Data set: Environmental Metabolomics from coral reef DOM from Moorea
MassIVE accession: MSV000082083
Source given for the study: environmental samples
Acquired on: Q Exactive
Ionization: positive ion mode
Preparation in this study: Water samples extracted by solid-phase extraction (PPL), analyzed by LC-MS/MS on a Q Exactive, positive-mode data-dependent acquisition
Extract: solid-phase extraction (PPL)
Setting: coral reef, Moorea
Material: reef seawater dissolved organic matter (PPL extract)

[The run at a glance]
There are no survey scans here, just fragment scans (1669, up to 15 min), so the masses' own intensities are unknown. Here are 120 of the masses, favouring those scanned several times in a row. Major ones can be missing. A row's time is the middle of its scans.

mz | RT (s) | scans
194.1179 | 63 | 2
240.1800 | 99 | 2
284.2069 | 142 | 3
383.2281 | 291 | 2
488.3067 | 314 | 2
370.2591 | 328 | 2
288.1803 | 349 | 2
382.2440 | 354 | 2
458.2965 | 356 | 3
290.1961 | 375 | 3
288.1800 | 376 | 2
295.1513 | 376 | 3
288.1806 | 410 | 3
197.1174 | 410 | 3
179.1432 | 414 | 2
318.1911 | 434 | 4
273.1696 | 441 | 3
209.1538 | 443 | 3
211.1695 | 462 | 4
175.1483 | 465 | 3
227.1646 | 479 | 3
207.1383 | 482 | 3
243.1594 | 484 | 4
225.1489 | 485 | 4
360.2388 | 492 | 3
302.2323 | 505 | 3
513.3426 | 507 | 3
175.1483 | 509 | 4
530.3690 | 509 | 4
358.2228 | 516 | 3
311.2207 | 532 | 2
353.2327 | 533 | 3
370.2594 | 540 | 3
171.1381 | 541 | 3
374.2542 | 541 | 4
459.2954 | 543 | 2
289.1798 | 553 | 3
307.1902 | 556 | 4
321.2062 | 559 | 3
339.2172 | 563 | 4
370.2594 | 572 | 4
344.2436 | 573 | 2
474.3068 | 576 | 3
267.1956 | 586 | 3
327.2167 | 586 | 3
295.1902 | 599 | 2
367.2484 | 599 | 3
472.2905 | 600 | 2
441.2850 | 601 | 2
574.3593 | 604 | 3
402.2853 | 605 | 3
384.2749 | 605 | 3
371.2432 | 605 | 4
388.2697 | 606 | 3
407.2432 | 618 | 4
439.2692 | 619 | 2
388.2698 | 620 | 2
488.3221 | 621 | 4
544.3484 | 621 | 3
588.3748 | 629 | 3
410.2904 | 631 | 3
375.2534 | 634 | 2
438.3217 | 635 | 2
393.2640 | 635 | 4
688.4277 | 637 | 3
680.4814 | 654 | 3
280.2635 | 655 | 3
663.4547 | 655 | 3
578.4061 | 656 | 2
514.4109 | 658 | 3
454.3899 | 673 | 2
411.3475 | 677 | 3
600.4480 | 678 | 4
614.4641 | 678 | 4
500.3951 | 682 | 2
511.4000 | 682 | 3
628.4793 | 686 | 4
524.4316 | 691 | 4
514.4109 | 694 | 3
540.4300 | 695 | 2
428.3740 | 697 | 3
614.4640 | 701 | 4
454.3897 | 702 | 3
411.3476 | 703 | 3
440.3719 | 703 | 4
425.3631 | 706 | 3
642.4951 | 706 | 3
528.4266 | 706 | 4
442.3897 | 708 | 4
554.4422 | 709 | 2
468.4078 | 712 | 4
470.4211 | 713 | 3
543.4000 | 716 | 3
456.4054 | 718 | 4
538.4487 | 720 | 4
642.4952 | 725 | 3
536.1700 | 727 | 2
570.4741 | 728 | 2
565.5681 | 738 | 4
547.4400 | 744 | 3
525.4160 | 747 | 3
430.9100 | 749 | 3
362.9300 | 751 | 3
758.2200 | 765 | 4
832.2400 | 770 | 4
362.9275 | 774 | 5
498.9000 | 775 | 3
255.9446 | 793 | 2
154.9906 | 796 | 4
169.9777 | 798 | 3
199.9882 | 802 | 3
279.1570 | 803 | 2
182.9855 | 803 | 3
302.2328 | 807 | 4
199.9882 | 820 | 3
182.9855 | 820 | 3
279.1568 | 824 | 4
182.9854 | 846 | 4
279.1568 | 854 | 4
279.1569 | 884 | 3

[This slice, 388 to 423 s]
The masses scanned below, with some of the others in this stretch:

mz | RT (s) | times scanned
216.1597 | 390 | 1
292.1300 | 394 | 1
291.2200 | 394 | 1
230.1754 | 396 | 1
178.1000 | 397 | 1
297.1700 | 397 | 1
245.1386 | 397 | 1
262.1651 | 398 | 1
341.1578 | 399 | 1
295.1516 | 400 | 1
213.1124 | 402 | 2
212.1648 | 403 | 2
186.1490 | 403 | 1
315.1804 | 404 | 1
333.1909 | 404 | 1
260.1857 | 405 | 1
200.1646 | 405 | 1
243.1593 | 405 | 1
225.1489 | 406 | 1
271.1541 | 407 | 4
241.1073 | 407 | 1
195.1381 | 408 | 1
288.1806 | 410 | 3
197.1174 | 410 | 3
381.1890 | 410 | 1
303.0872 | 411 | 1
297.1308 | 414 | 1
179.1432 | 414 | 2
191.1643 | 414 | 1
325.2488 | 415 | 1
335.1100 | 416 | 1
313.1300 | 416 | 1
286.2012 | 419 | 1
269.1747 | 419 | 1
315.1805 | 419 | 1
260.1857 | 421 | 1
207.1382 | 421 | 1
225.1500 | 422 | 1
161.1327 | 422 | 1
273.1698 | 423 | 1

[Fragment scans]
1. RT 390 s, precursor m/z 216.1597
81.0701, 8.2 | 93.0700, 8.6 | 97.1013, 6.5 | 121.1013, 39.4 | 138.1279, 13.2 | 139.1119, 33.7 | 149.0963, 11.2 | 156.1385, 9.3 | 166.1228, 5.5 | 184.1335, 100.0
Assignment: Likely formula C11H21NO3 ([M+H]+, ion C11H22NO3+). (p = 1.00).
Peak formulas, by exact mass: 81.0701 C6H9+; 93.0700 C7H9+; 97.1013 C7H13+; 138.1279 C9H16N+ (loss of C2H6O3); 139.1119 C9H15O+ (loss of C2H7NO2); 149.0963 C10H13O+; 156.1385 C9H18NO+ (loss of C2H4O2); 166.1228 C10H16NO+; 184.1335 C10H18NO2+ (loss of CH4O)

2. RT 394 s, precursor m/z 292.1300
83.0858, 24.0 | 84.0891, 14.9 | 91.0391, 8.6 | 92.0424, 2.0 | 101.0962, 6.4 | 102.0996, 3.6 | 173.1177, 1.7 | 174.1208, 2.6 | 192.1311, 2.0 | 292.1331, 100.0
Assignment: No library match. No formula scored well. Fragments with one fitting formula: 173.1177 C9H17O3+, 101.0962 C6H13O+, 91.0391 C3H7O3+, 83.0858 C6H11+.

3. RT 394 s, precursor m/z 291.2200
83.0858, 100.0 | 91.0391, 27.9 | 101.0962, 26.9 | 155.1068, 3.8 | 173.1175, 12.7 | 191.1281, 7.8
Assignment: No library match. No formula scored well. Fragments with one fitting formula: 101.0962 C6H13O+, 91.0391 C3H7O3+, 83.0858 C6H11+.

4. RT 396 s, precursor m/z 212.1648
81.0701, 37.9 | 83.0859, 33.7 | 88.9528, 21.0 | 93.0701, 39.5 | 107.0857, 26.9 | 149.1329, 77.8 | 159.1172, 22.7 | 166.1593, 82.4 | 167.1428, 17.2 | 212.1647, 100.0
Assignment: Composition C12H22NO2+; not identified further. (p = 1.00).
Peak formulas, by exact mass: 81.0701 C6H9+; 83.0859 C6H11+; 93.0701 C7H9+; 107.0857 C8H11+; 149.1329 C11H17+ (loss of CH5NO2); 159.1172 C12H15+ (loss of 2 H2O + NH3); 166.1593 C11H20N+ (loss of CH2O2); 167.1428 C11H19O+ (loss of CH3NO); 212.1647 precursor

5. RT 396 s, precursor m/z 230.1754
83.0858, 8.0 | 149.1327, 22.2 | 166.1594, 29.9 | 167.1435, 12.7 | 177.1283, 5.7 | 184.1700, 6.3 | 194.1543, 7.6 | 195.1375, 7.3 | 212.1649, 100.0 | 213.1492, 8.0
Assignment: Likely formula C12H23NO3 ([M+H]+, ion C12H24NO3+). (p = 0.98). Class: Fatty Acyls.
Chance of each structure for C12H23NO3 [M+H]+: 12-amino-12-oxododecanoic acid, NC(=O)CCCCCCCCCCC(=O)O (in silico) 21%; something else 79%
Peak formulas, by exact mass: 83.0858 C6H11+; 149.1327 C11H17+; 166.1594 C11H20N+ (loss of CH2O2 + H2O); 167.1435 C11H19O+ (loss of CH5NO2); 177.1283 C12H17O+ (loss of 2 H2O + NH3); 184.1700 C11H22NO+ (loss of CH2O2); 194.1543 C12H20NO+ (loss of 2 H2O); 195.1375 C12H19O2+ (loss of H2O + NH3); 212.1649 C12H22NO2+ (loss of H2O); 213.1492 C12H21O3+ (loss of NH3)

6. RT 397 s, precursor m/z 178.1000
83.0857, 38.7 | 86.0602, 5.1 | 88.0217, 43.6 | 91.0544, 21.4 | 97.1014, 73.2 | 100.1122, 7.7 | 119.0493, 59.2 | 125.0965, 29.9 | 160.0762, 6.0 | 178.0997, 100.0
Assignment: [M+H]+ of C8H16ClNO; best candidate, uncertain: 8-chlorooctanamide, NC(=O)CCCCCCCCl. This scan alone may not settle the call. (p = 0.56).
Chance of each structure for C8H16ClNO [M+H]+: 8-chlorooctanamide, NC(=O)CCCCCCCCl 56%; something else 44%
Peak formulas, by exact mass: 83.0857 C6H11+ (loss of C2H6ClNO); 86.0602 C4H8NO+ (loss of C4H9Cl); 97.1014 C7H13+ (loss of CH4ClNO); 100.1122 C6H14N+ (loss of C2H3ClO); 178.0997 precursor

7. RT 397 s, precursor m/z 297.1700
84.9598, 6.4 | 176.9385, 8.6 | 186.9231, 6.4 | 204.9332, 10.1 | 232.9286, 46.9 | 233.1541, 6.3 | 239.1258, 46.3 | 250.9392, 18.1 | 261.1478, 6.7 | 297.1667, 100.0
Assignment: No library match. No formula scored well. Mass differences fit 2 H2O to 261.1478, CH2O2 + H2O to 233.1541.

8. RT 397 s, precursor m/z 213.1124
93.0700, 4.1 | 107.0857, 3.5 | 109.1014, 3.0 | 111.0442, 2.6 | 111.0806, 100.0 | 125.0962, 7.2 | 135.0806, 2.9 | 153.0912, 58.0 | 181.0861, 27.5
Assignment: Composition C11H17O4+; not identified further. (p = 1.00).
Peak formulas, by exact mass: 93.0700 C7H9+; 111.0806 C7H11O+; 125.0962 C8H13O+ (loss of C3H4O3); 153.0912 C9H13O2+ (loss of C2H4O2); 181.0861 C10H13O3+ (loss of CH4O)

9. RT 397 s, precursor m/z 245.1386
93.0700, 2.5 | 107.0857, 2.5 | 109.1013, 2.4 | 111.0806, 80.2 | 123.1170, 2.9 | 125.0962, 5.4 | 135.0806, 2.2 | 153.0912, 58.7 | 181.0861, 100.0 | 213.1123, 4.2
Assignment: Likely formula C12H20O5 ([M+H]+, ion C12H21O5+). (p = 0.92).
Peak formulas, by exact mass: 111.0806 C7H11O+; 125.0962 C8H13O+; 153.0912 C9H13O2+ (loss of C3H8O3); 181.0861 C10H13O3+; 213.1123 C11H17O4+ (loss of CH4O)

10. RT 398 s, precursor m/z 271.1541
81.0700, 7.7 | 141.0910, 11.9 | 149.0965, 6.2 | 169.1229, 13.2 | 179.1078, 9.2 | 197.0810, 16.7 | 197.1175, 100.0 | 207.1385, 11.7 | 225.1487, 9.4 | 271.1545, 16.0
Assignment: Composition C14H23O5+; not identified further. (p = 0.99).
Peak formulas, by exact mass: 81.0700 C6H9+; 141.0910 C8H13O2+; 149.0965 C10H13O+; 169.1229 C10H17O2+; 179.1078 C11H15O2+ (loss of C3H8O3); 197.0810 C10H13O4+ (loss of C4H10O); 197.1175 C11H17O3+ (loss of C3H6O2); 207.1385 C13H19O2+ (loss of CH2O2 + H2O); 225.1487 C13H21O3+ (loss of CH2O2); 271.1545 precursor

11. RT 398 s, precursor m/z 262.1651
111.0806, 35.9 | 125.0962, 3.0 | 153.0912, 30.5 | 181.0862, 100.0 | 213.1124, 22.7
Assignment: Comes out with scan 9, and together they fit one molecule, C12H20O5, as [M+H]+ there and [M+NH4]+ here. The ion is then C12H24NO5+.
Peak formulas, by exact mass: 111.0806 C7H11O+; 153.0912 C9H13O2+; 181.0862 C10H13O3+; 213.1124 C11H17O4+

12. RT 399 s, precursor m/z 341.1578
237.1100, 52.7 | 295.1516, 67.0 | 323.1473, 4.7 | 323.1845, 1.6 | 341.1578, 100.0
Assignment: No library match. Formula candidates: C15H26NaO7+, score 0.81. The first would be C15H26O7 as [M+Na]+. If C15H26NaO7+: assigned product ions: 323.1473 C15H24NaO6+, 295.1516 C14H24NaO5+, 237.1100 C11H18NaO4+. Mass differences fit CH2O2 to 295.1516.

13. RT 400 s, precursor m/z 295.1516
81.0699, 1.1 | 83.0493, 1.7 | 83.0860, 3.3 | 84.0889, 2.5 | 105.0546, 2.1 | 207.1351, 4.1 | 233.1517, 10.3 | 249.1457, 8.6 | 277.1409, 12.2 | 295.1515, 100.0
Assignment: Tentative composition C14H24NaO5+. This ion alone may not settle the call. (p = 0.76).
Peak formulas, by exact mass: 81.0699 C6H9+; 83.0493 C5H7O+; 83.0860 C6H11+; 105.0546 C4H9O3+; 207.1351 C11H20NaO2+ (loss of C3H4O3); 233.1517 C13H22NaO2+ (loss of CH2O3); 249.1457 C13H22NaO3+ (loss of CH2O2); 277.1409 C14H22NaO4+ (loss of H2O); 295.1515 precursor

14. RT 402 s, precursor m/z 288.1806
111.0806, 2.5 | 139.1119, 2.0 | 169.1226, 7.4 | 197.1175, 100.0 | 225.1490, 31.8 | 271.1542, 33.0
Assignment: Composition C14H26NO5+; not identified further. (p = 1.00).
Peak formulas, by exact mass: 169.1226 C10H17O2+; 197.1175 C11H17O3+ (loss of C3H9NO2); 225.1490 C13H21O3+ (loss of CH5NO2); 271.1542 C14H23O5+ (loss of NH3)

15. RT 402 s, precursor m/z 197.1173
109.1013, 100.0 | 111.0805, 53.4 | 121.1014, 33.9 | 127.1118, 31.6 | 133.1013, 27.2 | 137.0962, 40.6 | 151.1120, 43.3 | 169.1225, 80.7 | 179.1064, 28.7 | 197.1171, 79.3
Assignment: Composition C11H17O3+; not identified further. (p = 0.99).
Peak formulas, by exact mass: 109.1013 C8H13+ (loss of C3H4O3); 111.0805 C7H11O+ (loss of C4H6O2); 127.1118 C8H15O+ (loss of C3H2O2); 133.1013 C10H13+ (loss of CH2O2 + H2O); 137.0962 C9H13O+ (loss of C2H4O2); 169.1225 C10H17O2+ (loss of CO); 179.1064 C11H15O2+ (loss of H2O); 197.1171 precursor

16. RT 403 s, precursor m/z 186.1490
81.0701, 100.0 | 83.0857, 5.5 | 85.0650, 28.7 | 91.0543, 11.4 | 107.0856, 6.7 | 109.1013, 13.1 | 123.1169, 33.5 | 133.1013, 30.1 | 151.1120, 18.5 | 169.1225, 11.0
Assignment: Composition C10H20NO2+; not identified further. (p = 1.00).
Peak formulas, by exact mass: 81.0701 C6H9+; 83.0857 C6H11+; 85.0650 C5H9O+; 91.0543 C7H7+; 107.0856 C8H11+; 109.1013 C8H13+ (loss of C2H7NO2); 133.1013 C10H13+ (loss of 2 H2O + NH3); 169.1225 C10H17O2+ (loss of NH3)

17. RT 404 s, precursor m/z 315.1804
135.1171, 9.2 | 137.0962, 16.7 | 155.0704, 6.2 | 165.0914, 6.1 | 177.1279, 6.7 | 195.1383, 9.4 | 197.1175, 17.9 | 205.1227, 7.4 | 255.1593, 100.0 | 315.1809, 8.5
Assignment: Composition C16H27O6+; not identified further. (p = 0.99).
Peak formulas, by exact mass: 137.0962 C9H13O+; 155.0704 C8H11O3+; 165.0914 C10H13O2+; 177.1279 C12H17O+; 195.1383 C12H19O2+; 197.1175 C11H17O3+; 205.1227 C13H17O2+; 255.1593 C14H23O4+ (loss of C2H4O2); 315.1809 precursor

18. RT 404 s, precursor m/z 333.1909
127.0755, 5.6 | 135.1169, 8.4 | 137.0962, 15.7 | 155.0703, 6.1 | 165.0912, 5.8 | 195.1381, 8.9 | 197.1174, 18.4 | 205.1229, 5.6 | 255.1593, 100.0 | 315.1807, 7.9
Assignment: Likely formula C16H28O7 ([M+H]+, ion C16H29O7+). (p = 0.95).
Peak formulas, by exact mass: 127.0755 C7H11O2+; 137.0962 C9H13O+; 155.0703 C8H11O3+; 165.0912 C10H13O2+; 195.1381 C12H19O2+; 197.1174 C11H17O3+; 205.1229 C13H17O2+; 255.1593 C14H23O4+ (loss of C2H6O3); 315.1807 C16H27O6+ (loss of H2O)

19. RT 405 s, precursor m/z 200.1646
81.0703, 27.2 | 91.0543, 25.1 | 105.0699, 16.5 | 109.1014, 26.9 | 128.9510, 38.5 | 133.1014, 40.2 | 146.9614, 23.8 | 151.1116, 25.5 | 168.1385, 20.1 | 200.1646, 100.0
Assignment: Composition C11H22NO2+; not identified further. (p = 1.00).
Peak formulas, by exact mass: 81.0703 C6H9+; 91.0543 C7H7+; 105.0699 C8H9+; 109.1014 C8H13+ (loss of C3H9NO2); 133.1014 C10H13+; 168.1385 C10H18NO+ (loss of CH4O); 200.1646 precursor

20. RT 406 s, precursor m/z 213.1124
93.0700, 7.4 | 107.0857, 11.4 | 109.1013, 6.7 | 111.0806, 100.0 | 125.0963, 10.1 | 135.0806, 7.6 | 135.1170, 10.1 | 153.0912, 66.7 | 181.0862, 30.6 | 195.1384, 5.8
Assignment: Composition C11H17O4+; not identified further. (p = 1.00).
Peak formulas, by exact mass: 93.0700 C7H9+; 107.0857 C8H11+; 109.1013 C8H13+; 111.0806 C7H11O+; 125.0963 C8H13O+ (loss of C3H4O3); 135.0806 C9H11O+ (loss of C2H6O3); 153.0912 C9H13O2+ (loss of C2H4O2); 181.0862 C10H13O3+ (loss of CH4O)

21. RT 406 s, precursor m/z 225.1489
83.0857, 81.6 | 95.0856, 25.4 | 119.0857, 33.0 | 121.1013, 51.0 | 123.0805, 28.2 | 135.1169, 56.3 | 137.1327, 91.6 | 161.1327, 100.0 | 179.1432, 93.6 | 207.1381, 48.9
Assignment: Composition C13H21O3+; not identified further. (p = 1.00).
Peak formulas, by exact mass: 83.0857 C6H11+; 95.0856 C7H11+; 119.0857 C9H11+; 123.0805 C8H11O+; 137.1327 C10H17+ (loss of C3H4O3); 161.1327 C12H17+ (loss of CH2O2 + H2O); 179.1432 C12H19O+ (loss of CH2O2); 207.1381 C13H19O2+ (loss of H2O)

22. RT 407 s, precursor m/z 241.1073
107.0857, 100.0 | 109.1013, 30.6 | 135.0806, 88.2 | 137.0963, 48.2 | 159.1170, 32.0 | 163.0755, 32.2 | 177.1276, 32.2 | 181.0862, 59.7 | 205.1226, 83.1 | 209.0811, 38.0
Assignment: Likely formula C12H16O5 ([M+H]+, ion C12H17O5+). (p = 0.93).
Chance of each structure for C12H16O5 [M+H]+: COC(=O)C12CCC(C)(C(=O)OC1=O)C2(C)C (in silico) 12%; something else 88%
Peak formulas, by exact mass: 107.0857 C8H11+; 109.1013 C8H13+; 135.0806 C9H11O+; 137.0963 C9H13O+; 163.0755 C10H11O2+ (loss of C2H6O3); 181.0862 C10H13O3+ (loss of C2H4O2); 209.0811 C11H13O4+ (loss of CH4O)

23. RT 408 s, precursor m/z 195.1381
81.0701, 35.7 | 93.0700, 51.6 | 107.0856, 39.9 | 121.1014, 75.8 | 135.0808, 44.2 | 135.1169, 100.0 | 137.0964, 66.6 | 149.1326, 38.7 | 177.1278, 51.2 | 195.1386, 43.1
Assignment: Composition C12H19O2+; not identified further. (p = 1.00).
Peak formulas, by exact mass: 81.0701 C6H9+; 93.0700 C7H9+; 107.0856 C8H11+ (loss of C4H8O2); 135.0808 C9H11O+ (loss of C3H8O); 137.0964 C9H13O+ (loss of C3H6O); 149.1326 C11H17+ (loss of CH2O2); 177.1278 C12H17O+ (loss of H2O); 195.1386 precursor

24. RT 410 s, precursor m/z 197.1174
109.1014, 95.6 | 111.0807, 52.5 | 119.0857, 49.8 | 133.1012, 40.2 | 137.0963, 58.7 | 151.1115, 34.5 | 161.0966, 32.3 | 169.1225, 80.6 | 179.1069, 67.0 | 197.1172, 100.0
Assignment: Composition C11H17O3+; not identified further. (p = 1.00).
Peak formulas, by exact mass: 109.1014 C8H13+ (loss of C3H4O3); 111.0807 C7H11O+ (loss of C4H6O2); 119.0857 C9H11+ (loss of C2H6O3); 133.1012 C10H13+ (loss of CH2O2 + H2O); 137.0963 C9H13O+ (loss of C2H4O2); 161.0966 C11H13O+ (loss of 2 H2O); 169.1225 C10H17O2+ (loss of CO); 179.1069 C11H15O2+ (loss of H2O); 197.1172 precursor

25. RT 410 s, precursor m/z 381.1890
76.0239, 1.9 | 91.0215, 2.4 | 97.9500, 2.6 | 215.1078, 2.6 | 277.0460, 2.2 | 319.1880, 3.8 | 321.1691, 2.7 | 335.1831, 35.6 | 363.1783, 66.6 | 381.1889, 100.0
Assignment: Tentative composition C18H30NaO7+. (p = 0.73).
Peak formulas, by exact mass: 319.1880 C17H28NaO4+ (loss of CH2O3); 321.1691 C18H25O5+; 335.1831 C17H28NaO5+ (loss of CH2O2); 363.1783 C18H28NaO6+ (loss of H2O); 381.1889 precursor

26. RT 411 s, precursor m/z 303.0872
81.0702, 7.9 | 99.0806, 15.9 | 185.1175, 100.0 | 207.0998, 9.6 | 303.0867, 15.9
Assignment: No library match. Formula candidates: C11H20NaO6S+, score 0.23. Fragments with one fitting formula: 99.0806 C6H11O+, 81.0702 C6H9+.

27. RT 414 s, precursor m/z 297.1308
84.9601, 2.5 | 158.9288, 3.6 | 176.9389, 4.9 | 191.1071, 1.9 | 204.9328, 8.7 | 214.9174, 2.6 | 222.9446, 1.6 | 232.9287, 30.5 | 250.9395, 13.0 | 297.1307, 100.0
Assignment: Likely inorganic or metal-containing ion. (p = 0.80)

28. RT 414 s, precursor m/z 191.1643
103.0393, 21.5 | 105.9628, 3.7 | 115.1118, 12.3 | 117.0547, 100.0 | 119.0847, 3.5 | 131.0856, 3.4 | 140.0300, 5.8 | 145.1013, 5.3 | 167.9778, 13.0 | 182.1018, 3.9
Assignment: Tentative composition C10H23O3+. This ion alone may not settle the call. Much of the strong signal is not assigned to this ion.

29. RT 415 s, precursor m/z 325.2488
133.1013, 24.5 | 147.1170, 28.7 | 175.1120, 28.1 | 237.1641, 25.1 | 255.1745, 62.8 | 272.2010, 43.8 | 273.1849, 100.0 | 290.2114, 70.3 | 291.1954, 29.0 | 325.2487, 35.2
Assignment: Likely formula C18H32N2O3 ([M+H]+, ion C18H33N2O3+). This scan alone may not settle the call. (p = 0.75).
Peak formulas, by exact mass: 133.1013 C10H13+; 147.1170 C11H15+; 175.1120 C12H15O+; 272.2010 C18H26NO+ (loss of 2 H2O + NH3); 290.2114 C18H28NO2+ (loss of H2O + NH3); 325.2487 precursor

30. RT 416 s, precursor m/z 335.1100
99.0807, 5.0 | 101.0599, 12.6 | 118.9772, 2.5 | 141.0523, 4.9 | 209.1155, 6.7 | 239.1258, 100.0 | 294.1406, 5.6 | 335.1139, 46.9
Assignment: Tentative composition C15H20NaO7+.

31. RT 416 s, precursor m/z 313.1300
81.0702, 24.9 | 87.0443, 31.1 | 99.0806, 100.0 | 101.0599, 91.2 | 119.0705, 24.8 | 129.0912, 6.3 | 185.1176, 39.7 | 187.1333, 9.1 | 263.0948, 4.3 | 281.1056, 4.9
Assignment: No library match. No formula scored well. Fragments with one fitting formula: 129.0912 C7H13O2+, 119.0705 C5H11O3+, 101.0599 C5H9O2+, 99.0806 C6H11O+, 87.0443 C4H7O2+, 81.0702 C6H9+.

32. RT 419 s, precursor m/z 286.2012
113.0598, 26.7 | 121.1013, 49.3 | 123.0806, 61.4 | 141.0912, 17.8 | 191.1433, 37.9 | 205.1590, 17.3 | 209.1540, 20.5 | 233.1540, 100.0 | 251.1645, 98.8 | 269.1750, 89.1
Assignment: Likely formula C15H24O4 ([M+NH4]+, ion C15H28NO4+). (p = 0.96).
Peak formulas, by exact mass: 113.0598 C6H9O2+; 123.0806 C8H11O+; 141.0912 C8H13O2+; 191.1433 C13H19O+; 205.1590 C14H21O+; 209.1540 C13H21O2+ (loss of C2H7NO2); 233.1540 C15H21O2+ (loss of 2 H2O + NH3); 251.1645 C15H23O3+ (loss of H2O + NH3); 269.1750 C15H25O4+ (loss of NH3)

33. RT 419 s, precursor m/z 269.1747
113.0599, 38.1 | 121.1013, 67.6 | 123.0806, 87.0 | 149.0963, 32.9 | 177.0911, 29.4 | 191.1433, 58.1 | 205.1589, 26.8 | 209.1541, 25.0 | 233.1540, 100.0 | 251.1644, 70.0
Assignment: Elutes with scan 32, and the two masses fit one molecule, C15H24O4, as [M+NH4]+ there and [M+H]+ here. So this ion is probably C15H25O4+.
Peak formulas, by exact mass: 113.0599 C6H9O2+; 123.0806 C8H11O+; 149.0963 C10H13O+; 191.1433 C13H19O+ (loss of C2H6O3); 205.1589 C14H21O+ (loss of CH2O2 + H2O); 209.1541 C13H21O2+ (loss of C2H4O2); 233.1540 C15H21O2+ (loss of 2 H2O); 251.1644 C15H23O3+ (loss of H2O)

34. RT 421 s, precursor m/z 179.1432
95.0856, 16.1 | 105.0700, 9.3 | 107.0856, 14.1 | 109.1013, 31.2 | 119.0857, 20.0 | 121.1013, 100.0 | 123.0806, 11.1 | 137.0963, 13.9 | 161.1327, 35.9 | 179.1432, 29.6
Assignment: Composition C12H19O+; not identified further. (p = 1.00).
Peak formulas, by exact mass: 95.0856 C7H11+ (loss of C5H8O); 105.0700 C8H9+ (loss of C4H10O); 107.0856 C8H11+ (loss of C4H8O); 109.1013 C8H13+ (loss of C4H6O); 119.0857 C9H11+ (loss of C3H8O); 123.0806 C8H11O+ (loss of C4H8); 137.0963 C9H13O+ (loss of C3H6); 161.1327 C12H17+ (loss of H2O); 179.1432 precursor

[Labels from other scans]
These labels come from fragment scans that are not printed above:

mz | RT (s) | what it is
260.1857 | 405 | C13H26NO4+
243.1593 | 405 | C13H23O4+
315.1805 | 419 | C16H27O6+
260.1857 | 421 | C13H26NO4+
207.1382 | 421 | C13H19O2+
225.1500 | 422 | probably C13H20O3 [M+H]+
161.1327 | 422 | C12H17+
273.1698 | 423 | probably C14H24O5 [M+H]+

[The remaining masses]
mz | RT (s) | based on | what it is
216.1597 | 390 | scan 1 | probably C11H21NO3 [M+H]+
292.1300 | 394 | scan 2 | no label
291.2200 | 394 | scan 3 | no label
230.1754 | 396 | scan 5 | probably C12H23NO3 [M+H]+
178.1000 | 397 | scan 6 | tentatively 8-chlorooctanamide, C8H16ClNO [M+H]+
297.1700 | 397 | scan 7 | no label
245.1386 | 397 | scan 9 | probably C12H20O5 [M+H]+
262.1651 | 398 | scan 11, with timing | probably [M+NH4]+ of the molecule that gives 245.1386 (C12H20O5)
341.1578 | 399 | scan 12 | no label
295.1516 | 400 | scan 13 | tentatively C14H24NaO5+
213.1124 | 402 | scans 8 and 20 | C11H17O4+
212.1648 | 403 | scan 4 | C12H22NO2+
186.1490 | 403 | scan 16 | C10H20NO2+
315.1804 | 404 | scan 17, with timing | probably [M+H-H2O]+ of the molecule that gives 333.1909 (C16H28O7)
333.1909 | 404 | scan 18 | probably C16H28O7 [M+H]+
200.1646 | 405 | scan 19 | C11H22NO2+
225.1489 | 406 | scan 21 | C13H21O3+
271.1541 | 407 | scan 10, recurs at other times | C14H23O5+ (perhaps background, or a peak's tail)
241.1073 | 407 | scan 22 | probably C12H16O5 [M+H]+
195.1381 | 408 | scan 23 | C12H19O2+
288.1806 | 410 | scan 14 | C14H26NO5+
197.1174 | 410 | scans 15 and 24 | C11H17O3+
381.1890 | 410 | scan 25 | tentatively C18H30NaO7+
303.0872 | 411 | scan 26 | no label
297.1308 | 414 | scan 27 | probably an inorganic or metal-containing ion
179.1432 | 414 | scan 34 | C12H19O+
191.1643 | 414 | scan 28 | tentatively C10H23O3+ (the spectrum may be mixed)
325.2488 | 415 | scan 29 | probably C18H32N2O3 [M+H]+
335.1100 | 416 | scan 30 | tentatively C15H20NaO7+
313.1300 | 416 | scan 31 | no label
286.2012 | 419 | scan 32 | probably C15H24O4 [M+NH4]+
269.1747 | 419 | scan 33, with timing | probably [M+H]+ of the molecule that gives 286.2012 (C15H24O4)

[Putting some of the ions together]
- At 397 s, 2 masses probably come from one molecule, C12H20O5: 245.1386 [M+H]+ and 262.1651 [M+NH4]+.
- At 404 s, 2 masses probably come from one molecule, C16H28O7: 333.1909 [M+H]+ and 315.1804 [M+H-H2O]+.
- At 419 s, 2 masses probably come from one molecule, C15H24O4: 286.2012 [M+NH4]+ and 269.1747 [M+H]+.